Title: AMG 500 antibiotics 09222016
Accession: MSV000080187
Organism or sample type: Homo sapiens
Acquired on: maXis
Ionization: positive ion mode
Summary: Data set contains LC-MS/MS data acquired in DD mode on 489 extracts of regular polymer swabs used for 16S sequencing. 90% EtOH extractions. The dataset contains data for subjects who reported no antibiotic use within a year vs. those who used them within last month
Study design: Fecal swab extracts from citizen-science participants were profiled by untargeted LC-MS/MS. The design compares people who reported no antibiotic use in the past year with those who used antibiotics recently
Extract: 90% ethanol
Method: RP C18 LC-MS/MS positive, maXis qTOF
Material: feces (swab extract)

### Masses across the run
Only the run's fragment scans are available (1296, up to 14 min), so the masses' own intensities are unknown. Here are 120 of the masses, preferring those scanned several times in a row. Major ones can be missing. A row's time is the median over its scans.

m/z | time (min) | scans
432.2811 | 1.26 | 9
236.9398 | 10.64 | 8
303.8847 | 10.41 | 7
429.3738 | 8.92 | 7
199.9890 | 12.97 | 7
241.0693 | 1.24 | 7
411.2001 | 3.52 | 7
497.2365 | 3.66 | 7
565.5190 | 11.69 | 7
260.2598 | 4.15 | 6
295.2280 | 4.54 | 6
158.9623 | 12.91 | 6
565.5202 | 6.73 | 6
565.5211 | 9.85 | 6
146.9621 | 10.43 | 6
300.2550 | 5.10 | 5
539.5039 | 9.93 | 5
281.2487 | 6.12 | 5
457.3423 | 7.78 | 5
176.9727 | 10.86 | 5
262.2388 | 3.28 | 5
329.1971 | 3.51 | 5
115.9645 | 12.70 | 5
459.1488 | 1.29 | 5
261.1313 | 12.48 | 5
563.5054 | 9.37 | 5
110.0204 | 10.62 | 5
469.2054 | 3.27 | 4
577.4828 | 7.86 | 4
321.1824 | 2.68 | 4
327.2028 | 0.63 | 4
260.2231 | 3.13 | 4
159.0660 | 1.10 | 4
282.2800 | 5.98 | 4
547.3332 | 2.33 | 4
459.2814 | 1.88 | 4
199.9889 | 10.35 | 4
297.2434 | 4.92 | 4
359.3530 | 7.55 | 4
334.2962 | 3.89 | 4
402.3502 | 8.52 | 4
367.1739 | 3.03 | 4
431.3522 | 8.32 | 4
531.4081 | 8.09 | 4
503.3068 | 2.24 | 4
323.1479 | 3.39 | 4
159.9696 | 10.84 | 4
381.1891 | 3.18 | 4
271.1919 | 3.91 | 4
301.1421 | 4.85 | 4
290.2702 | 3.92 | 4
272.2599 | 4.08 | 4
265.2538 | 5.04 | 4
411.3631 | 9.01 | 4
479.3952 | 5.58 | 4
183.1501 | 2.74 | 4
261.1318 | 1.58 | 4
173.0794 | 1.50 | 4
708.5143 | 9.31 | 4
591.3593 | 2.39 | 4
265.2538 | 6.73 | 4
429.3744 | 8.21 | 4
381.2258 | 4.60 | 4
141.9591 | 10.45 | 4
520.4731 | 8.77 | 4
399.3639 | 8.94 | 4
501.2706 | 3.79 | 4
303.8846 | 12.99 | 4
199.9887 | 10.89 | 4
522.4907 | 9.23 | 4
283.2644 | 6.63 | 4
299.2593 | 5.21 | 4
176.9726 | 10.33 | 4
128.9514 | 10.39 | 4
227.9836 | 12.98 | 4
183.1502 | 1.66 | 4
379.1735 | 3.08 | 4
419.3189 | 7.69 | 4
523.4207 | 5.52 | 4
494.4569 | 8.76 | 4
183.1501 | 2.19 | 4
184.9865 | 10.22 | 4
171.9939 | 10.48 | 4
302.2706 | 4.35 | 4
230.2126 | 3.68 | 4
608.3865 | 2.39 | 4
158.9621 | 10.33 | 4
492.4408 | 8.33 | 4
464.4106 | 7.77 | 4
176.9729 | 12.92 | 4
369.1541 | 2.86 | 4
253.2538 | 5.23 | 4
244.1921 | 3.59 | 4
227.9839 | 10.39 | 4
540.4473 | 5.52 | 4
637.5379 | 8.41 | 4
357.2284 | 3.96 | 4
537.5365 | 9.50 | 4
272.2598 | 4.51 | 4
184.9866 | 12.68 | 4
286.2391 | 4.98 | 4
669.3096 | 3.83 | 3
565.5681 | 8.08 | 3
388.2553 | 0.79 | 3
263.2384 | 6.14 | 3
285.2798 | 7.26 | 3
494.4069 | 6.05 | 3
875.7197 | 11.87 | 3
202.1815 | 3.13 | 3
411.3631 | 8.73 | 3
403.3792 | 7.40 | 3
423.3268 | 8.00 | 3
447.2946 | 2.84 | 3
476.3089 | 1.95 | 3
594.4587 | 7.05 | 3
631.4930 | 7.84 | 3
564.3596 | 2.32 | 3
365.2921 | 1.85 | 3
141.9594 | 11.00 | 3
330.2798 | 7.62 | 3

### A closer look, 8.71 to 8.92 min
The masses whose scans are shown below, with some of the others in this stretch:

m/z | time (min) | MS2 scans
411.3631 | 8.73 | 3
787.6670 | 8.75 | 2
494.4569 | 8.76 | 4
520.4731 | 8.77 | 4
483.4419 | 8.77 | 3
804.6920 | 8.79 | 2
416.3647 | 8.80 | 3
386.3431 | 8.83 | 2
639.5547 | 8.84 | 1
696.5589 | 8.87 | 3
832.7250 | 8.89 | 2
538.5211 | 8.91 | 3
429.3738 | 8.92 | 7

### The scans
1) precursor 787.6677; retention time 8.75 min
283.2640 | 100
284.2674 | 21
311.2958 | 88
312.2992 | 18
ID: Tentatively CCCCCCCCCCCCCCCCCC(=O)OCCOCCOCCOCCOCCOCCOC(=O)CCCCCCCCCCCCCCC or a related isomer (C46H90O9, [M+H]+).
Annotated peaks: 311.2958 C20H39O2+ | 283.2640 C18H35O2+

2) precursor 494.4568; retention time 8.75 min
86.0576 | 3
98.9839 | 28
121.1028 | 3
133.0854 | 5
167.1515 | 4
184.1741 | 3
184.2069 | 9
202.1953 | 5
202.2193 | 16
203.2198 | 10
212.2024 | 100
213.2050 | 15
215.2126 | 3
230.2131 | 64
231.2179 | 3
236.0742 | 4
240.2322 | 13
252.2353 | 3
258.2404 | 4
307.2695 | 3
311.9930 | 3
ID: Formula candidates: C31H60NO3+, score 0.72. Under C31H60NO3+: peaks explained: 240.2322 C15H30NO+, 230.2131 C13H28NO2+, 212.2024 C13H26NO+, 184.2069 C12H26N+. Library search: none.

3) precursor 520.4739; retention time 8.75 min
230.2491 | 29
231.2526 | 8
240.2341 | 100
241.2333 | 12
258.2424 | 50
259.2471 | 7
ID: Ion formula probably C33H62NO3+.
Annotated peaks: 258.2424 C15H32NO2+ | 240.2341 C15H30NO+ | 230.2491 C14H32NO+

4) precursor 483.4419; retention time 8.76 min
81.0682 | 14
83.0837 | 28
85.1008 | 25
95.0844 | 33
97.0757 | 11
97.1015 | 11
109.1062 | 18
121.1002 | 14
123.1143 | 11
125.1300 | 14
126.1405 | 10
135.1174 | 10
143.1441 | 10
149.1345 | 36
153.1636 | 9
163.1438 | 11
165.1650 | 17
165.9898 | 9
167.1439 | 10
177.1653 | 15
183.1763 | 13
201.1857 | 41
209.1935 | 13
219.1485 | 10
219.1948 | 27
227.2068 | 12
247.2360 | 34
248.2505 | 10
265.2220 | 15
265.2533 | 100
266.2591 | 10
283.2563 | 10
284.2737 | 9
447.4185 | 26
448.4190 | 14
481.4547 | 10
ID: Ion C30H59O4+, likely [M+H]+ of C30H58O4; structure open.

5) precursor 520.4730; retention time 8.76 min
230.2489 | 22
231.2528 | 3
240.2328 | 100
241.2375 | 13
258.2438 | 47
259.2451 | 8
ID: Ion formula probably C33H62NO3+.
Annotated peaks: 258.2438 C15H32NO2+ | 240.2328 C15H30NO+ | 230.2489 C14H32NO+

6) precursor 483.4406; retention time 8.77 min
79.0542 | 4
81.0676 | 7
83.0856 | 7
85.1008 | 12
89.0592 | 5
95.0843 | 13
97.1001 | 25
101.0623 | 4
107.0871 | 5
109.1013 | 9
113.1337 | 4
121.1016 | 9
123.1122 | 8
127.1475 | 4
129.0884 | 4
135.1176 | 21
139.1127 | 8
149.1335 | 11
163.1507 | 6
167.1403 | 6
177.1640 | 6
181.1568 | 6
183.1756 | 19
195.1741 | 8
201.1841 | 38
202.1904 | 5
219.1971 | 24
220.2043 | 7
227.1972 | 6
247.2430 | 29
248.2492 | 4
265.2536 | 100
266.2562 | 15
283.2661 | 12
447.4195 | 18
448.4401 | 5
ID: Ion C30H59O4+, likely [M+H]+ of C30H58O4; structure open.
Ranked candidates for C30H58O4 [M+H]+: 16% 10-dodecanoyloxyoctadecanoic acid, CCCCCCCCCCCC(=O)OC(CCCCCCCC)CCCCCCCCC(=O)O | 8% 12-dodecanoyloxyoctadecanoic acid, CCCCCCCCCCCC(=O)OC(CCCCCC)CCCCCCCCCCC(=O)O | 4% 11-dodecanoyloxyoctadecanoic acid, CCCCCCCCCCCC(=O)OC(CCCCCCC)CCCCCCCCCC(=O)O | 4% FAHFA 30:0, CCCCCCCCCCCC(=O)OC(CCCCCCCCC)CCCCCCCC(=O)O | 3% 13-dodecanoyloxyoctadecanoic acid, CCCCCCCCCCCC(=O)OC(CCCCC)CCCCCCCCCCCC(=O)O | 65% none of these
Annotated peaks: 447.4195 C30H55O2+ | 265.2536 C18H33O+ | 247.2430 C18H31+ | 219.1971 C12H27O3+ | 201.1841 C12H25O2+ | 195.1741 C13H23O+ | 183.1756 C12H23O+ | 177.1640 C13H21+ | 149.1335 C11H17+ | 139.1127 C9H15O+ | 135.1176 C10H15+ | 127.1475 C9H19+ | 121.1016 C9H13+ | 113.1337 C8H17+ | 109.1013 C8H13+ | 85.1008 C6H13+ | 83.0856 C6H11+ | 79.0542 C6H7+

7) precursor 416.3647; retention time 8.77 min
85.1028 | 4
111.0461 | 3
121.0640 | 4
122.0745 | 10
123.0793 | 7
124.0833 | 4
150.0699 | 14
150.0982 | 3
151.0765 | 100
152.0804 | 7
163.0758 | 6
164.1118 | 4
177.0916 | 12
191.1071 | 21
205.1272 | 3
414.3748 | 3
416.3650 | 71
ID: Fragments with one fitting formula: 151.0765 C9H11O2+. Formula candidates: C24H51NO2P+, score 0.10. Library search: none.

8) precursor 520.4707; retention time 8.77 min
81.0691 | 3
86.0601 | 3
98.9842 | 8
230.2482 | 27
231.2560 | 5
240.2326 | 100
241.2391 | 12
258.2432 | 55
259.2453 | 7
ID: Ion formula probably C33H62NO3+.
Annotated peaks: 258.2432 C15H32NO2+ | 240.2326 C15H30NO+ | 230.2482 C14H32NO+

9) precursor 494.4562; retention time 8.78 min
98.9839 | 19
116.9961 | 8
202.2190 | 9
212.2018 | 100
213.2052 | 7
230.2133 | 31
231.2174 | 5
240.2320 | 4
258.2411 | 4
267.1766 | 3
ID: Formula candidates: C31H60NO3+, score 0.70. Under C31H60NO3+: assigned ions: 230.2133 C13H28NO2+, 212.2018 C13H26NO+. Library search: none.

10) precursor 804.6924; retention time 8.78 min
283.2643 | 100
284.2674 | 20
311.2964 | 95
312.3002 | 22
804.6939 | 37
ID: Elutes with scan 1, and the two masses fit one molecule, C46H90O9, as [M+H]+ there and [M+NH4]+ here. [M+NH4]+ of C46H90O9; probably CCCCCCCCCCCCCCCCCC(=O)OCCOCCOCCOCCOCCOCCOC(=O)CCCCCCCCCCCCCCC or a near isomer.
Annotated peaks: 804.6939 C46H94NO9+ precursor | 311.2964 C20H39O2+ | 283.2643 C18H35O2+

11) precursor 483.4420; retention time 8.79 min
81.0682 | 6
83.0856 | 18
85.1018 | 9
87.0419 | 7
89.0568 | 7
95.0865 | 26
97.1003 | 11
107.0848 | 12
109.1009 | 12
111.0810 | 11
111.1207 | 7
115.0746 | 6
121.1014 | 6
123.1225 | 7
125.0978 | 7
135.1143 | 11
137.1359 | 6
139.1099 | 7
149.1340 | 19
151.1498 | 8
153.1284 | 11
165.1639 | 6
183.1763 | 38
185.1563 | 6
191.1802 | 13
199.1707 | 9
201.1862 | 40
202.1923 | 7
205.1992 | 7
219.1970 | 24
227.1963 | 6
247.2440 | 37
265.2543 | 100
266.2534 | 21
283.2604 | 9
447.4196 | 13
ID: Ion C30H59O4+, likely [M+H]+ of C30H58O4; structure open. Likely class: Fatty Acyls.
Ranked candidates for C30H58O4 [M+H]+: 16% 10-dodecanoyloxyoctadecanoic acid, CCCCCCCCCCCC(=O)OC(CCCCCCCC)CCCCCCCCC(=O)O | 8% 12-dodecanoyloxyoctadecanoic acid, CCCCCCCCCCCC(=O)OC(CCCCCC)CCCCCCCCCCC(=O)O | 4% 11-dodecanoyloxyoctadecanoic acid, CCCCCCCCCCCC(=O)OC(CCCCCCC)CCCCCCCCCC(=O)O | 4% FAHFA 30:0, CCCCCCCCCCCC(=O)OC(CCCCCCCCC)CCCCCCCC(=O)O | 3% 13-dodecanoyloxyoctadecanoic acid, CCCCCCCCCCCC(=O)OC(CCCCC)CCCCCCCCCCCC(=O)O | 65% none of these
Annotated peaks: 447.4196 C30H55O2+ | 265.2543 C18H33O+ | 247.2440 C18H31+ | 219.1970 C12H27O3+ | 201.1862 C12H25O2+ | 199.1707 C12H23O2+ | 191.1802 C14H23+ | 165.1639 C12H21+ | 153.1284 C10H17O+ | 121.1014 C9H13+ | 115.0746 C6H11O2+ | 111.0810 C7H11O+ | 109.1009 C8H13+ | 107.0848 C8H11+ | 95.0865 C7H11+ | 85.1018 C6H13+ | 83.0856 C6H11+

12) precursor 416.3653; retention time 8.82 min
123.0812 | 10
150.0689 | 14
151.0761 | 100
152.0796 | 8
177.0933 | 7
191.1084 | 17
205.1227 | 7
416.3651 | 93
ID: Fragments with one fitting formula: 123.0812 C8H11O+. Formula candidates: C24H51NO2P+, score 0.08. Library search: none.

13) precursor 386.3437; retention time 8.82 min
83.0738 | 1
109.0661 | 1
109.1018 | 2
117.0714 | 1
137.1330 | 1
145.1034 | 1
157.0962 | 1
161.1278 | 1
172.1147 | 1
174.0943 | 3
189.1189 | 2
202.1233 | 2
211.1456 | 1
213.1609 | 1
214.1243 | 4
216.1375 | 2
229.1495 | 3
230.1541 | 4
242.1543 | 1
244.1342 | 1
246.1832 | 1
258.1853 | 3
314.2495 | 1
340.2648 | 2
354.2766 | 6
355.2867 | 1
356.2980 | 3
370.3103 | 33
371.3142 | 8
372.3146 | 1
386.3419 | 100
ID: Ion formula probably C26H44NO+. This scan alone may not settle the call.
Annotated peaks: 386.3419 C26H44NO+ precursor | 370.3103 C25H40NO+ | 258.1853 C17H24NO+ | 230.1541 C15H20NO+ | 216.1375 C14H18NO+ | 202.1233 C13H16NO+ | 109.1018 C8H13+

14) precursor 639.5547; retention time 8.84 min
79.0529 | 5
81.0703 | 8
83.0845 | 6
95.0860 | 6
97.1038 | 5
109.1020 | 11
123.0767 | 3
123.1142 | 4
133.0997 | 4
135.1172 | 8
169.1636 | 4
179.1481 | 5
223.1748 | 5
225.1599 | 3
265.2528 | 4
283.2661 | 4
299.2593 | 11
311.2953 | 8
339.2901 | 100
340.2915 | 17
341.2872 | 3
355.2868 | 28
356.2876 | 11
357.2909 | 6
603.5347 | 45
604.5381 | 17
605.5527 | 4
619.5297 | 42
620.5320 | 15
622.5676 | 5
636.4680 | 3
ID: Ion formula probably C39H75O6+.
Annotated peaks: 603.5347 C39H71O4+ | 355.2868 C21H39O4+ | 339.2901 C21H39O3+ | 311.2953 C20H39O2+ | 299.2593 C18H35O3+ | 135.1172 C10H15+ | 109.1020 C8H13+ | 95.0860 C7H11+ | 81.0703 C6H9+

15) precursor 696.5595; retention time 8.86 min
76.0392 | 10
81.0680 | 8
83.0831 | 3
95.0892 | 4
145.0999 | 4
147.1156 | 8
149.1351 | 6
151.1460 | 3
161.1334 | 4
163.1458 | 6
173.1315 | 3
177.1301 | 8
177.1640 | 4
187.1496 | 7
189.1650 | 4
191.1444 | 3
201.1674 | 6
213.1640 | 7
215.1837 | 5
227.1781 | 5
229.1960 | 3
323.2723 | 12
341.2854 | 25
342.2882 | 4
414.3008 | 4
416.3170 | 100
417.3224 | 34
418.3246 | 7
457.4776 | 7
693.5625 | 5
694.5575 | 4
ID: [M+H]+ of C44H73NO5; probably CCCCCC=CCC=CCCCCCCCC(=O)OC1CCC2(C)C(CCC3C2CCC2(C)C(C(C)CCC(=O)NCC(=O)O)CCC32)C1 or a near isomer. Likely class: Steroids and steroid derivatives.
Annotated peaks: 457.4776 C33H61+ | 416.3170 C26H42NO3+ | 341.2854 C24H37O+ | 323.2723 C24H35+ | 213.1640 C16H21+ | 189.1650 C14H21+ | 187.1496 C14H19+ | 177.1640 C13H21+ | 76.0392 C2H6NO2+

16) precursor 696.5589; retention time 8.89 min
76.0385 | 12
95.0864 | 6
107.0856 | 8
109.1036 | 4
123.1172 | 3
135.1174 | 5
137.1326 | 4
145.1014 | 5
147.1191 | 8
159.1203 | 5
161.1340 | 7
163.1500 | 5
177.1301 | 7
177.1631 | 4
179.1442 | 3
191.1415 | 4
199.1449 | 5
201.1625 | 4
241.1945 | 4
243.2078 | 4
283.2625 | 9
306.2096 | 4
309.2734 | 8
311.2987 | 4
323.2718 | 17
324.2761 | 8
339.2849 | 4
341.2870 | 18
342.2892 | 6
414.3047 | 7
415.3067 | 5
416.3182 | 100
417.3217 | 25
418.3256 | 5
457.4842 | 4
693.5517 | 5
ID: Ion formula probably C44H74NO5+. This scan alone may not settle the call.
Ranked candidates for C44H73NO5 [M+H]+: 11% CCCCCC=CCC=CCCCCCCCC(=O)OC1CCC2(C)C(CCC3C2CCC2(C)C(C(C)CCC(=O)NCC(=O)O)CCC32)C1 | 89% none of these
Annotated peaks: 416.3182 C26H42NO3+ | 323.2718 C24H35+ | 283.2625 C18H35O2+ | 241.1945 C18H25+ | 145.1014 C11H13+ | 135.1174 C10H15+ | 107.0856 C8H11+ | 95.0864 C7H11+ | 76.0385 C2H6NO2+

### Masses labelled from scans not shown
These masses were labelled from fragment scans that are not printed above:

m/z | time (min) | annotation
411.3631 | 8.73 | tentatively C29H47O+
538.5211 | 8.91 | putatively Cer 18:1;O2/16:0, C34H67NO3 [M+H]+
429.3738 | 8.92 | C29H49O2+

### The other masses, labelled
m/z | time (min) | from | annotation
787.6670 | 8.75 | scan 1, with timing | probably [M+H]+ of the molecule that gives 804.6920 (C46H90O9), usually a lab contaminant
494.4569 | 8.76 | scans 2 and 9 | unknown
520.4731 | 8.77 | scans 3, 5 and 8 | tentatively C33H62NO3+
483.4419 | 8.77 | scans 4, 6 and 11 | probably C30H58O4 [M+H]+
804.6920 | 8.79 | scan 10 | likely CCCCCCCCCCCCCCCCCC(=O)OCCOCCOCCOCCOCCOCCOC(=O)CCCCCCCCCCCCCCC or an isomer, C46H90O9 [M+NH4]+, usually a lab contaminant
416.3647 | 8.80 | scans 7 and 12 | unknown
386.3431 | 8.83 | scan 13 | tentatively C26H44NO+
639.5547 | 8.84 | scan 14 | tentatively C39H75O6+
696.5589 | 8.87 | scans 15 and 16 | likely CCCCCC=CCC=CCCCCCCCC(=O)OC1CCC2(C)C(CCC3C2CCC2(C)C(C(C)CCC(=O)NCC(=O)O)CCC32)C1 or an isomer, C44H73NO5 [M+H]+
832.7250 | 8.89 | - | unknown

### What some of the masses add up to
- At 8.79 min, 2 masses probably come from one molecule, likely CCCCCCCCCCCCCCCCCC(=O)OCCOCCOCCOCCOCCOCCOC(=O)CCCCCCCCCCCCCCC or an isomer (C46H90O9), usually a lab contaminant: 804.6920 [M+NH4]+ and 787.6670 [M+H]+.